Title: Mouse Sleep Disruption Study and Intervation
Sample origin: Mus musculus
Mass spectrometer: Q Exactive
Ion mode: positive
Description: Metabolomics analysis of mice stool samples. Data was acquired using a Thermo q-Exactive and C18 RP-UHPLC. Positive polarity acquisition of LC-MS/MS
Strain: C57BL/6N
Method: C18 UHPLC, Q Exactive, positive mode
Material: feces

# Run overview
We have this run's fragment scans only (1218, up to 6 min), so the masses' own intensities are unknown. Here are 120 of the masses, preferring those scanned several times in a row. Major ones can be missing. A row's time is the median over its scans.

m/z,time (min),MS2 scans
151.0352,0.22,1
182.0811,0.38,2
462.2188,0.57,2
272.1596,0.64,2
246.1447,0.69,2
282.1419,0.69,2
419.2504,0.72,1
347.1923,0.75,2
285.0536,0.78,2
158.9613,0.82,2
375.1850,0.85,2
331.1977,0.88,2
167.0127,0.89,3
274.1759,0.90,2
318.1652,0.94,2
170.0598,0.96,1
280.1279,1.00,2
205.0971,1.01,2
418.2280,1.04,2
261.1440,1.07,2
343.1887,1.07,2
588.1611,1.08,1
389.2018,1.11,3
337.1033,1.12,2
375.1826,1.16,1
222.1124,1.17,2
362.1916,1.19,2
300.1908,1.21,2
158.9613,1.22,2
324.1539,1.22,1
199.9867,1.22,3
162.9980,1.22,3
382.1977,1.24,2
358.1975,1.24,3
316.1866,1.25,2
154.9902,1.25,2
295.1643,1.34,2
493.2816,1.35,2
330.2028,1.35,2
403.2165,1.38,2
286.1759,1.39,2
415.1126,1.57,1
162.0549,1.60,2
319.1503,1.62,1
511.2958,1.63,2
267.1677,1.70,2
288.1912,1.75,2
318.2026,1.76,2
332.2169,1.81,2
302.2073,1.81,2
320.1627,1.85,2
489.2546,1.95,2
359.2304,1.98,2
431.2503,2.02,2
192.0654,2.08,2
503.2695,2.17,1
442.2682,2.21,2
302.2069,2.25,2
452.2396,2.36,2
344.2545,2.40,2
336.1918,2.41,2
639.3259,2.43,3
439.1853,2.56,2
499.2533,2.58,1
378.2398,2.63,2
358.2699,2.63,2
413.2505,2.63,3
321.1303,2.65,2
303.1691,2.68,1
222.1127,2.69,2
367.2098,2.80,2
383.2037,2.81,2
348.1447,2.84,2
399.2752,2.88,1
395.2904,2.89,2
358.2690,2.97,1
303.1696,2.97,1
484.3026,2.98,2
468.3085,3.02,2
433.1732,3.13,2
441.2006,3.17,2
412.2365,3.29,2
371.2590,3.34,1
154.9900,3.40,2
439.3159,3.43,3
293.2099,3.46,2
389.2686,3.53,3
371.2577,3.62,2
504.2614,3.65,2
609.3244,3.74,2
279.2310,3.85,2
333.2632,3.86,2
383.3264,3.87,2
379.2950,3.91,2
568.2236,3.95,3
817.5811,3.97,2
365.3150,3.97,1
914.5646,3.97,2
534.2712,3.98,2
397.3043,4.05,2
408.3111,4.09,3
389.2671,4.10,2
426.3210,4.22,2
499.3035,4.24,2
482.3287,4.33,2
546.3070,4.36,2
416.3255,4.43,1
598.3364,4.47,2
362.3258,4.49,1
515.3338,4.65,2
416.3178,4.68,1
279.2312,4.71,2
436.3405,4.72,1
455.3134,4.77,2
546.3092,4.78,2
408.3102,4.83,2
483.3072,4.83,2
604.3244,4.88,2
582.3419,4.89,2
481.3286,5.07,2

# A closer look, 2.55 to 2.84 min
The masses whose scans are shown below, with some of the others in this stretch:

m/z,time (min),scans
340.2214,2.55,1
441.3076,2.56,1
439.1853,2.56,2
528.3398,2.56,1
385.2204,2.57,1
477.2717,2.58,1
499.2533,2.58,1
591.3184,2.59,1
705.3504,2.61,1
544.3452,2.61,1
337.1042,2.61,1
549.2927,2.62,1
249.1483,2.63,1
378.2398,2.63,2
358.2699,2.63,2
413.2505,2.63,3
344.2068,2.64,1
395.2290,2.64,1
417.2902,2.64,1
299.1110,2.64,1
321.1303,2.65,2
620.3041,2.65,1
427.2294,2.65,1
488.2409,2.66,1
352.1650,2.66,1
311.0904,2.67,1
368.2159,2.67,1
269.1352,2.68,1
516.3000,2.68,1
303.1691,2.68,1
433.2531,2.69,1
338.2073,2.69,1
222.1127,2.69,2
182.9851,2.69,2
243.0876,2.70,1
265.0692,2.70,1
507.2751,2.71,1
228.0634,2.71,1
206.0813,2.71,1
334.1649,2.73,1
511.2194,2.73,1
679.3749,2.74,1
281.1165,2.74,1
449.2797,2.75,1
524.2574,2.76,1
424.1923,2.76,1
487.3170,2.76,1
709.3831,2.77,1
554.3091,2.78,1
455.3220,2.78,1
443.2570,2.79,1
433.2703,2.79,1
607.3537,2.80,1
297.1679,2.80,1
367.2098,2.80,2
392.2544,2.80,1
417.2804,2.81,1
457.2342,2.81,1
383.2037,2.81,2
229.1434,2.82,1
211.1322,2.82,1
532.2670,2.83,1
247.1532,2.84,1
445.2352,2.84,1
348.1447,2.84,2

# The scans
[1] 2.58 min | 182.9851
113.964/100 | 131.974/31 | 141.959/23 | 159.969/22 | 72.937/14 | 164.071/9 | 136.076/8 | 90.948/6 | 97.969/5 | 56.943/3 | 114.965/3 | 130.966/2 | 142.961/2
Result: Likely inorganic or metal-containing ion. Confidence 0.80.

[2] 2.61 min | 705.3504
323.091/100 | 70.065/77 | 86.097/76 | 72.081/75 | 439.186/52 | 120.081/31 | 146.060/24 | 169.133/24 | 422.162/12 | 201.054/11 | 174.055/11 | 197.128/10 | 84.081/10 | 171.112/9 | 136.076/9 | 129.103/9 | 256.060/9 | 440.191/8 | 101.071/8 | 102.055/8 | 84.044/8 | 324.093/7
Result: Small ions: 136.076 C8H10NO+, 129.103 C6H13N2O+, 120.081 C8H10N+, 102.055 C4H8NO2+, 101.071 C4H9N2O+, 86.097 C5H12N+, 84.081 C5H10N+, 84.044 C4H6NO+, 72.081 C4H10N+, 70.065 C4H8N+. Often a marker: 120.081 (phenylalanine immonium), 86.097 (leucine or isoleucine immonium), 70.065 (proline immonium); isomers are possible.

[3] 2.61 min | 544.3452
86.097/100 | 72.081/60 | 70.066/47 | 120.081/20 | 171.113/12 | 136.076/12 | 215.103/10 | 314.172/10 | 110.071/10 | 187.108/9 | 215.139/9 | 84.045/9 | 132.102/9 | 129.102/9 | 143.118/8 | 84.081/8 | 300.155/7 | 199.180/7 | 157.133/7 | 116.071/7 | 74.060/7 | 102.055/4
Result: Small ions: 120.081 C8H10N+, 116.071 C5H10NO2+, 86.097 C5H12N+, 84.081 C5H10N+, 84.045 C4H6NO+, 74.060 C3H8NO+, 72.081 C4H10N+, 70.066 C4H8N+. Often a marker: 120.081 (phenylalanine immonium), 86.097 (leucine or isoleucine immonium), 70.066 (proline immonium); isomers are possible.

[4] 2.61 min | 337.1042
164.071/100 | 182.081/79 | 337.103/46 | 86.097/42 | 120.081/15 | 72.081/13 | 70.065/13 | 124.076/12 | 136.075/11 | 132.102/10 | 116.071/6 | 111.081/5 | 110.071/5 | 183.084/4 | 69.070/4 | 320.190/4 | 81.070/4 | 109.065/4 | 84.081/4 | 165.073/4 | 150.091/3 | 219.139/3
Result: Small ions: 120.081 C8H10N+, 116.071 C5H10NO2+, 86.097 C5H12N+, 72.081 C4H10N+, 70.065 C4H8N+. Often a marker: 120.081 (phenylalanine immonium), 86.097 (leucine or isoleucine immonium); isomers are possible.

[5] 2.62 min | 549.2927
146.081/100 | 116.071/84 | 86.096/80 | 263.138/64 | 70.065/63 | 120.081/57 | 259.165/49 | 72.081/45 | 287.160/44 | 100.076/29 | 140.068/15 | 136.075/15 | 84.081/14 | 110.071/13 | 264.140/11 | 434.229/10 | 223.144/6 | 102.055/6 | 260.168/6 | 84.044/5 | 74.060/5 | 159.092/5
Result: Ion C27H41N4O8+, likely [M+H]+ of C27H40N4O8; structure open. Confidence 0.72.
Peak assignments: 70.065: C4H8N+; 72.081: C4H10N+; 74.060: C3H8NO+; 84.044: C4H6NO+; 84.081: C5H10N+; 86.096: C5H12N+; 100.076: C5H10NO+; 102.055: C4H8NO2+; 110.071: C5H8N3+; 116.071: C5H10NO2+; 120.081: C8H10N+; 136.075: C8H10NO+; 140.068: C5H8N4O+•; 146.081: C6H12NO3+; 159.092: C10H11N2+; 223.144: C12H19N2O2+; 259.165: C12H23N2O4+; 263.138: C14H19N2O3+; 287.160: C13H23N2O5+; 434.229: C22H32N3O6+

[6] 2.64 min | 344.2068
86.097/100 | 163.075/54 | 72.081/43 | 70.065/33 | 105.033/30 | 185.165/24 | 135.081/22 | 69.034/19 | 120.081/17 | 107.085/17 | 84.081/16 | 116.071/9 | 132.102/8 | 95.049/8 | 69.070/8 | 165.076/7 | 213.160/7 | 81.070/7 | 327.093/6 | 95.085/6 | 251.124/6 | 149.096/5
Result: Tentatively the lipid CAR 10:2;O2 (C17H29NO6, [M+H]+). This scan alone may not settle the call. Confidence 0.62.
Peak assignments: 69.034: C4H5O+; 69.070: C5H9+; 70.065: C4H8N+; 72.081: C4H10N+; 81.070: C6H9+; 84.081: C5H10N+; 86.097: C5H12N+; 95.049: C6H7O+; 95.085: C7H11+; 105.033: C7H5O+; 107.085: C8H11+; 116.071: C5H10NO2+; 120.081: C8H10N+; 132.102: C6H14NO2+; 135.081: C9H11O+; 149.096: C10H13O+; 163.075: C10H11O2+; 165.076: C6H13O5+

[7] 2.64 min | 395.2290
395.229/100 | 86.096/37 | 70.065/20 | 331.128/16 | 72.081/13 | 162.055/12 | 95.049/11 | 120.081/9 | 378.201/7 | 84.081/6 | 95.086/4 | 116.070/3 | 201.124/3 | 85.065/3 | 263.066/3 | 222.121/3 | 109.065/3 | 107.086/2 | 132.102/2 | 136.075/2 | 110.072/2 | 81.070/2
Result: Best ion formula, uncertain: C19H31N4O5+. Confidence 0.53.
Peak assignments: 70.065: C4H8N+; 72.081: C4H10N+; 81.070: C6H9+; 84.081: C5H10N+; 85.065: C5H9O+; 86.096: C5H12N+; 95.049: C6H7O+; 95.086: C7H11+; 107.086: C8H11+; 109.065: C7H9O+; 110.072: C5H8N3+; 116.070: C5H10NO2+; 120.081: C8H10N+; 132.102: C6H14NO2+; 136.075: C8H10NO+; 162.055: C9H8NO2+; 201.124: C9H17N2O3+; 378.201: C19H28N3O5+; 395.229: C19H31N4O5+ (precursor)

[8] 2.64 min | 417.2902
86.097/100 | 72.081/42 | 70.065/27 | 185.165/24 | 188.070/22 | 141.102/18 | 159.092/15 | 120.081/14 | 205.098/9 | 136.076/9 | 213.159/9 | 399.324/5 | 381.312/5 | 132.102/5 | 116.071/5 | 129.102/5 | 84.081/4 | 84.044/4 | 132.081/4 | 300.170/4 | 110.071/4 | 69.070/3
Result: Small ions: 120.081 C8H10N+, 86.097 C5H12N+, 72.081 C4H10N+, 70.065 C4H8N+. Often a marker: 86.097 (leucine or isoleucine immonium), 70.065 (proline immonium); isomers are possible.

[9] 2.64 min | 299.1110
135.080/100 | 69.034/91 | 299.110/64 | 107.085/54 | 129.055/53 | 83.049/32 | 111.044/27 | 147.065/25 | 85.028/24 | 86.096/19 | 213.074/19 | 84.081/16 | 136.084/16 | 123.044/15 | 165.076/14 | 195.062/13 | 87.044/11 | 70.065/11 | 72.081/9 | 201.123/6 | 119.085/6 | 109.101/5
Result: Small ions: 119.085 C9H11+, 107.085 C8H11+, 87.044 C4H7O2+, 86.096 C5H12N+, 85.028 C4H5O2+, 84.081 C5H10N+, 72.081 C4H10N+, 70.065 C4H8N+, 69.034 C4H5O+. Often a marker: 86.096 (leucine or isoleucine immonium), 84.081 (lysine or pipecolate immonium); isomers are possible.

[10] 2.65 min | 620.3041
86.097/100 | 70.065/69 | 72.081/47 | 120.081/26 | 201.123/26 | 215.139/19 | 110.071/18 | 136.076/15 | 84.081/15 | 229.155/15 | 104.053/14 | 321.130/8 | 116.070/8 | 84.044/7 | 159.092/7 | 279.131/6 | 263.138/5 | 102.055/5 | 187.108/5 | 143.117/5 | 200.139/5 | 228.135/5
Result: Small ions: 120.081 C8H10N+, 116.070 C5H10NO2+, 86.097 C5H12N+, 84.081 C5H10N+, 84.044 C4H6NO+, 72.081 C4H10N+, 70.065 C4H8N+. Often a marker: 120.081 (phenylalanine immonium), 86.097 (leucine or isoleucine immonium), 84.081 (lysine or pipecolate immonium); isomers are possible.

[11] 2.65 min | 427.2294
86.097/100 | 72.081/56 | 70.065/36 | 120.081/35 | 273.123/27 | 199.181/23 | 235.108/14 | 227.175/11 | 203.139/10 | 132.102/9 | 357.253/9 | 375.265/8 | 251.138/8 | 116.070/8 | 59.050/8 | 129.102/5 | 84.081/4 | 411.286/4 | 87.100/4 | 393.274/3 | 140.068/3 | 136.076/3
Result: Small ions: 120.081 C8H10N+, 116.070 C5H10NO2+, 86.097 C5H12N+, 72.081 C4H10N+, 70.065 C4H8N+, 59.050 C3H7O+. Often a marker: 120.081 (phenylalanine immonium), 86.097 (leucine or isoleucine immonium), 70.065 (proline immonium); isomers are possible.

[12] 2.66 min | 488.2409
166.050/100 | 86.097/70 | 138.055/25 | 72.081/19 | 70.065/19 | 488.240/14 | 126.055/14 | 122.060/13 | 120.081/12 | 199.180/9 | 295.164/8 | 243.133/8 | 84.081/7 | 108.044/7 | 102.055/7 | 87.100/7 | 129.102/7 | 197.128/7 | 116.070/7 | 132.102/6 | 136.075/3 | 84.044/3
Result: Small ions: 122.060 C7H8NO+, 120.081 C8H10N+, 116.070 C5H10NO2+, 102.055 C4H8NO2+, 86.097 C5H12N+, 84.081 C5H10N+, 72.081 C4H10N+, 70.065 C4H8N+. Often a marker: 86.097 (leucine or isoleucine immonium), 70.065 (proline immonium); isomers are possible.

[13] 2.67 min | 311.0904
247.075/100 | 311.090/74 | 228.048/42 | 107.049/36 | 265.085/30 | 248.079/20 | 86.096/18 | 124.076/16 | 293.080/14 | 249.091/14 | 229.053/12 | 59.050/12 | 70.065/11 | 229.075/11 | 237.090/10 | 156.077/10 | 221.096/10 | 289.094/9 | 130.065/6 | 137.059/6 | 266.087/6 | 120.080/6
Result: Neutral losses: H2O to 293.080, CH2O2 to 265.085, CH2O2 + H2O to 247.075. Small ions: 130.065 C9H8N+, 120.080 C8H10N+, 86.096 C5H12N+, 70.065 C4H8N+, 59.050 C3H7O+. Often a marker: 86.096 (leucine or isoleucine immonium); isomers are possible.

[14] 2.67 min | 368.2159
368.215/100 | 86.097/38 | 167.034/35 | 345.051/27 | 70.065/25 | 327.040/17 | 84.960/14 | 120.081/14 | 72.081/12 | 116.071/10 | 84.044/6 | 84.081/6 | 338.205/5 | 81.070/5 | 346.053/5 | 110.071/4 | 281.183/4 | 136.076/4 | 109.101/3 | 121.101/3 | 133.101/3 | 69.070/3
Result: Neutral losses: CH2O to 338.205. Small ions: 133.101 C10H13+, 121.101 C9H13+, 120.081 C8H10N+, 116.071 C5H10NO2+, 109.101 C8H13+, 86.097 C5H12N+, 84.081 C5H10N+, 84.044 C4H6NO+, 81.070 C6H9+, 72.081 C4H10N+, 70.065 C4H8N+, 69.070 C5H9+. Often a marker: 120.081 (phenylalanine immonium), 86.097 (leucine or isoleucine immonium), 70.065 (proline immonium); isomers are possible.

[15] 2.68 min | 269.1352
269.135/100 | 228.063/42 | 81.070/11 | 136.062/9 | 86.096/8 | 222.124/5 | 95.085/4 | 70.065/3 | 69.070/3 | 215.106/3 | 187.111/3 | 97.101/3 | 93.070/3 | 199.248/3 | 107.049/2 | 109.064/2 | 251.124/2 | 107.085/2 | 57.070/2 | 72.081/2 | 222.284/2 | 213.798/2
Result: Small ions: 107.085 C8H11+, 97.101 C7H13+, 95.085 C7H11+, 93.070 C7H9+, 81.070 C6H9+, 72.081 C4H10N+, 70.065 C4H8N+, 69.070 C5H9+, 57.070 C4H9+.

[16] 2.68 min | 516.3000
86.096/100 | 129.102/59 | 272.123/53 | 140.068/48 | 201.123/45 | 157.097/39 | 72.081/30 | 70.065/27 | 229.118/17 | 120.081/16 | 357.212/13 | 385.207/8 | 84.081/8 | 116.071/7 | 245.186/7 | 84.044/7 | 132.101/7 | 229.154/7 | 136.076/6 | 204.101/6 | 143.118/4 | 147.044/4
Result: Ion C23H42N5O8+, likely [M+H]+ of C23H41N5O8; structure open. Confidence 0.84.
Peak assignments: 70.065: C4H8N+; 72.081: C4H10N+; 84.044: C4H6NO+; 84.081: C5H10N+; 86.096: C5H12N+; 116.071: C5H10NO2+; 120.081: C8H10N+; 129.102: C6H13N2O+; 132.101: C6H14NO2+; 136.076: C8H10NO+; 143.118: C7H15N2O+; 157.097: C7H13N2O2+; 201.123: C9H17N2O3+; 204.101: C12H14NO2+; 229.118: C10H17N2O4+; 229.154: C11H21N2O3+; 245.186: C12H25N2O3+; 272.123: C11H18N3O5+; 357.212: C16H29N4O5+; 385.207: C17H29N4O6+

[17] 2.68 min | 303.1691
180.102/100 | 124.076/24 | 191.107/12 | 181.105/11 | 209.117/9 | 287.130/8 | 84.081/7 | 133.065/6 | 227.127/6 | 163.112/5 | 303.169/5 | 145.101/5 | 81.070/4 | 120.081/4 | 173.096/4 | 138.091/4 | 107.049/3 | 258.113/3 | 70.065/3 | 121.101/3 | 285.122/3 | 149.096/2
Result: Best ion formula, uncertain: C17H23N2O3+. Confidence 0.53.
Peak assignments: 84.081: C5H10N+; 124.076: C7H10NO+; 133.065: C9H9O+; 145.101: C11H13+; 163.112: C11H15O+; 180.102: C10H14NO2+; 191.107: C12H15O2+; 209.117: C12H17O3+; 303.169: C17H23N2O3+ (precursor)

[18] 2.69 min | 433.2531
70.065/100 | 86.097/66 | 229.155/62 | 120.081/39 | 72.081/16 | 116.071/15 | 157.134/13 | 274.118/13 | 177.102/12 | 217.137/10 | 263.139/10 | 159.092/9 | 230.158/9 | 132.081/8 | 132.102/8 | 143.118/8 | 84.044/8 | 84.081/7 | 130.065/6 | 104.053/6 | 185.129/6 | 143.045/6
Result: Small ions: 159.092 C10H11N2+, 157.134 C8H17N2O+, 143.118 C7H15N2O+, 143.045 C5H7N2O3+, 132.081 C9H10N+, 130.065 C9H8N+, 120.081 C8H10N+, 116.071 C5H10NO2+, 86.097 C5H12N+, 84.081 C5H10N+, 84.044 C4H6NO+, 72.081 C4H10N+, 70.065 C4H8N+. Often a marker: 120.081 (phenylalanine immonium), 86.097 (leucine or isoleucine immonium), 70.065 (proline immonium); isomers are possible.

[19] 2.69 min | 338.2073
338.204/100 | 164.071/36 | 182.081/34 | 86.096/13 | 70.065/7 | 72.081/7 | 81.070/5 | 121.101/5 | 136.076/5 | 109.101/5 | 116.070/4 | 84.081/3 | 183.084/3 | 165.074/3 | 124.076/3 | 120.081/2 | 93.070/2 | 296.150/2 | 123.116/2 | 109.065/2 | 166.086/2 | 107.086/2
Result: Formula candidates: C17H28N3O4+, score 0.50. Top candidate: [M+H]+ of C17H27N3O4. If C17H28N3O4+: fragments: 182.081 C9H12NO3+, 166.086 C9H12NO2+, 164.071 C9H10NO2+, 136.076 C8H10NO+, 124.076 C7H10NO+, 123.116 C9H15+, 121.101 C9H13+, 120.081 C8H10N+, 116.070 C5H10NO2+, 109.101 C8H13+, 109.065 C7H9O+, 107.086 C8H11+, 93.070 C7H9+, 86.096 C5H12N+, 84.081 C5H10N+, 81.070 C6H9+, 72.081 C4H10N+, 70.065 C4H8N+.

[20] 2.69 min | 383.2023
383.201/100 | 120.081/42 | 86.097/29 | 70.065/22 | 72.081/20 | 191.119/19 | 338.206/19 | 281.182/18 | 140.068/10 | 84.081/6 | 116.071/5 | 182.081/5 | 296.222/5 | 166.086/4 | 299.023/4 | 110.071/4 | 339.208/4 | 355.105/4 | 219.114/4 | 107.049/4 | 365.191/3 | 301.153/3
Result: Small ions: 120.081 C8H10N+, 116.071 C5H10NO2+, 86.097 C5H12N+, 84.081 C5H10N+, 72.081 C4H10N+, 70.065 C4H8N+. Often a marker: 120.081 (phenylalanine immonium), 86.097 (leucine or isoleucine immonium), 70.065 (proline immonium); isomers are possible. Formula candidates: C15H31N2O9+, score 0.44.

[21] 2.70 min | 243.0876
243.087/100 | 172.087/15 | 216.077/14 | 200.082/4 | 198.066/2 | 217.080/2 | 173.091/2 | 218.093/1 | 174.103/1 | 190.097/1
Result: Putatively lumichrome (C12H10N4O2, [M+H]+): Cc1cc2nc3[nH]c(=O)[nH]c(=O)c3nc2cc1C. Compound class: Organoheterocyclic compounds / Pteridines and derivatives.
Peak assignments: 172.087: C10H10N3+; 198.066: C11H8N3O+; 200.082: C11H10N3O+; 216.077: C11H10N3O2+; 243.087: C12H11N4O2+ (precursor)

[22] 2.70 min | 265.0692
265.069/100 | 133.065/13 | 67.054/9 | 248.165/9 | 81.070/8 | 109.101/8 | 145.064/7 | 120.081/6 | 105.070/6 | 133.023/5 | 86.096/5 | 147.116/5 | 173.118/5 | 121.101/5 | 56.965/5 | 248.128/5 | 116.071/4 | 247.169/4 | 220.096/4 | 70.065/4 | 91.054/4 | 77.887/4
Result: Comes out with scan 21, and together they fit one molecule, C12H10N4O2, as [M+H]+ there and [M+Na]+ here. The ion is then C12H10N4NaO2+.

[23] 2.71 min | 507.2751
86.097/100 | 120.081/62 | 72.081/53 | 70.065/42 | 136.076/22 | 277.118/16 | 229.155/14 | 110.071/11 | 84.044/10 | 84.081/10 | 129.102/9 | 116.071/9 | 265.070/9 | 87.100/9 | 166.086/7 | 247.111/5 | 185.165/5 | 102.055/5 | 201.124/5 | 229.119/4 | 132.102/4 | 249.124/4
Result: Small ions: 120.081 C8H10N+, 116.071 C5H10NO2+, 86.097 C5H12N+, 84.081 C5H10N+, 84.044 C4H6NO+, 72.081 C4H10N+, 70.065 C4H8N+. Often a marker: 120.081 (phenylalanine immonium), 86.097 (leucine or isoleucine immonium), 70.065 (proline immonium); isomers are possible.

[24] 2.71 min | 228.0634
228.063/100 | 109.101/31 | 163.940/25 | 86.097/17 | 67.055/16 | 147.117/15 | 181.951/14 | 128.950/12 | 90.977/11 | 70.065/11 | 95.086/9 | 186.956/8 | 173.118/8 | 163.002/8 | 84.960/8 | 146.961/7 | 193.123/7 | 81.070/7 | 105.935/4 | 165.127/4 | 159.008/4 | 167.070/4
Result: Likely iron adduct ion: FeC4H18N3O4+. This scan alone may not settle the call. Confidence 0.75.

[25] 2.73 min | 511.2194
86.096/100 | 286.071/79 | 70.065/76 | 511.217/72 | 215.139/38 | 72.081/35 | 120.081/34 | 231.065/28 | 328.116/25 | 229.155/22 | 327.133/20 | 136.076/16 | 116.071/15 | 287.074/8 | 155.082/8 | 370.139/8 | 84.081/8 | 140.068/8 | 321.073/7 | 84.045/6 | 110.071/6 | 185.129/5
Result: Small ions: 120.081 C8H10N+, 116.071 C5H10NO2+, 86.096 C5H12N+, 84.081 C5H10N+, 84.045 C4H6NO+, 72.081 C4H10N+, 70.065 C4H8N+. Often a marker: 120.081 (phenylalanine immonium), 86.096 (leucine or isoleucine immonium), 70.065 (proline immonium); isomers are possible.

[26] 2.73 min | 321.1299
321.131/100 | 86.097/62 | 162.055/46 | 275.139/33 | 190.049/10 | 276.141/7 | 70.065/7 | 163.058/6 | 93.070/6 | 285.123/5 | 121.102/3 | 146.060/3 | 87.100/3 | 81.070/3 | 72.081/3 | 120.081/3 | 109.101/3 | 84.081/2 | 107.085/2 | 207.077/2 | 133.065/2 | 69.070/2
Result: Small ions: 93.070 C7H9+, 86.097 C5H12N+, 70.065 C4H8N+. Often a marker: 86.097 (leucine or isoleucine immonium); isomers are possible. Formula candidates: C13H25N2O3S2+, score 0.13.

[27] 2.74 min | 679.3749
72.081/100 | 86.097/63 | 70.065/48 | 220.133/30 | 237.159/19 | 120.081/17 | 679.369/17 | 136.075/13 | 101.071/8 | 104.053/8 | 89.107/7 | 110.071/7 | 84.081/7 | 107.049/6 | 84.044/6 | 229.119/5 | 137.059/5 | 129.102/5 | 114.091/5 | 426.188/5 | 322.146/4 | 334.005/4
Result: Small ions: 120.081 C8H10N+, 101.071 C4H9N2O+, 89.107 C4H13N2+, 86.097 C5H12N+, 84.081 C5H10N+, 84.044 C4H6NO+, 72.081 C4H10N+, 70.065 C4H8N+. Often a marker: 120.081 (phenylalanine immonium), 86.097 (leucine or isoleucine immonium), 70.065 (proline immonium); isomers are possible.

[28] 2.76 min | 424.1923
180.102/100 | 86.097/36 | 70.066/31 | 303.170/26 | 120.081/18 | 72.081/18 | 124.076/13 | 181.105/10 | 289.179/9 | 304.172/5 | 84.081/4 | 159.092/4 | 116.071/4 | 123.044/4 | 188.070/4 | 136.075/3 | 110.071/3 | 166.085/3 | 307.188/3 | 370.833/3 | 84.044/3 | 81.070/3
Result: Small ions: 120.081 C8H10N+, 86.097 C5H12N+, 72.081 C4H10N+, 70.066 C4H8N+. Often a marker: 120.081 (phenylalanine immonium), 86.097 (leucine or isoleucine immonium), 70.066 (proline immonium); isomers are possible.

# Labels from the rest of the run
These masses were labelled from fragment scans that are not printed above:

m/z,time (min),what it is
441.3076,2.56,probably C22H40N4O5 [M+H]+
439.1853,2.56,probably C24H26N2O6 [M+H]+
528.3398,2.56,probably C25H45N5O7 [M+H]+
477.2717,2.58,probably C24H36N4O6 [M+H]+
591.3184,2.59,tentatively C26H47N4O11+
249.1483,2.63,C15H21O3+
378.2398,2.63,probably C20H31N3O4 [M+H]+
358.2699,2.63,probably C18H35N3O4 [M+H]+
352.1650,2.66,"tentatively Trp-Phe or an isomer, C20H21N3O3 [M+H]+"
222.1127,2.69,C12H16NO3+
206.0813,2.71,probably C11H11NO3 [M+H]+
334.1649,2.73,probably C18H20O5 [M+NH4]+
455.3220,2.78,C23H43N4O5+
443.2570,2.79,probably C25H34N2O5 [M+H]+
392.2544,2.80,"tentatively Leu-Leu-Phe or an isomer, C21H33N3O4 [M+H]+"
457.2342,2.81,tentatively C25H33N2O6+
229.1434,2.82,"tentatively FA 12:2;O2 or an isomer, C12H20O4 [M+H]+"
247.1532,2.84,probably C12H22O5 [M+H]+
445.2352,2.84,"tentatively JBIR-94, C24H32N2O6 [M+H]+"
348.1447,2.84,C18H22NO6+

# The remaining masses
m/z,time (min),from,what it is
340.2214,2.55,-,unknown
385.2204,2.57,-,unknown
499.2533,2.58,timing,probably [M+Na]+ of the molecule that gives 477.2717 (C24H36N4O6)
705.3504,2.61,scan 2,unknown
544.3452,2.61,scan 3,unknown
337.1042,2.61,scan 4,unknown
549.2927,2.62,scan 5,probably C27H40N4O8 [M+H]+
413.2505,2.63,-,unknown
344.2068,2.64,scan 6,"tentatively CAR 10:2;O2, C17H29NO6 [M+H]+"
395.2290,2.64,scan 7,tentatively C19H31N4O5+
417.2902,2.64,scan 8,unknown
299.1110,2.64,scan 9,unknown
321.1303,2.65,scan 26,unknown
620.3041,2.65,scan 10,unknown
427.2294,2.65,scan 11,unknown
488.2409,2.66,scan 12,unknown
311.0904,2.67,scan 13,unknown
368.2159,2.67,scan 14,unknown
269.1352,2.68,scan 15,unknown
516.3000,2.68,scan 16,probably C23H41N5O8 [M+H]+
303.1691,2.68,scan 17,tentatively C17H23N2O3+
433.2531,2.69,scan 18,unknown
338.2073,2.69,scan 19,unknown
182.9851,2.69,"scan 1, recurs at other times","probably an inorganic or metal-containing ion (perhaps background, or a peak's tail)"
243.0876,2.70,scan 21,"putatively lumichrome, C12H10N4O2 [M+H]+"
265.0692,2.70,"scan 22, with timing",probably [M+Na]+ of the molecule that gives 243.0876 (putatively lumichrome)
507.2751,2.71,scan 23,unknown
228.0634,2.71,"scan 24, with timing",probably [M+Na]+ of the molecule that gives 206.0813 (C11H11NO3)
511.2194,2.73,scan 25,unknown
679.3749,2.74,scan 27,unknown
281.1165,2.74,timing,probably [M+H-2H2O]+ of the molecule that gives 334.1649 (C18H20O5)
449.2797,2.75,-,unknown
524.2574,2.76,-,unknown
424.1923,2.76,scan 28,unknown
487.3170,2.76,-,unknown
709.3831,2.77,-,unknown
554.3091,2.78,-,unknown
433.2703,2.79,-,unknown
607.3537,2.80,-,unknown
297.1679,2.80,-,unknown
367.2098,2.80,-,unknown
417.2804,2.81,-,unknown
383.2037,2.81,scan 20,unknown
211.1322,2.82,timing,probably [M+H-H2O]+ of the molecule that gives 229.1434 (tentatively FA 12:2;O2 or an isomer)
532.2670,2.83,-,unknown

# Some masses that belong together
- At 2.58 min, 2 masses probably come from one molecule, C24H36N4O6: 477.2717 [M+H]+ and 499.2533 [M+Na]+.
- At 2.70 min, 2 masses probably come from one molecule, putatively lumichrome (C12H10N4O2): 243.0876 [M+H]+ and 265.0692 [M+Na]+.
- At 2.71 min, 2 masses probably come from one molecule, C11H11NO3: 206.0813 [M+H]+ and 228.0634 [M+Na]+.
- At 2.73 min, 2 masses probably come from one molecule, C18H20O5: 334.1649 [M+NH4]+ and 281.1165 [M+H-2H2O]+.
- At 2.82 min, 2 masses probably come from one molecule, tentatively FA 12:2;O2 or an isomer (C12H20O4): 229.1434 [M+H]+ and 211.1322 [M+H-H2O]+.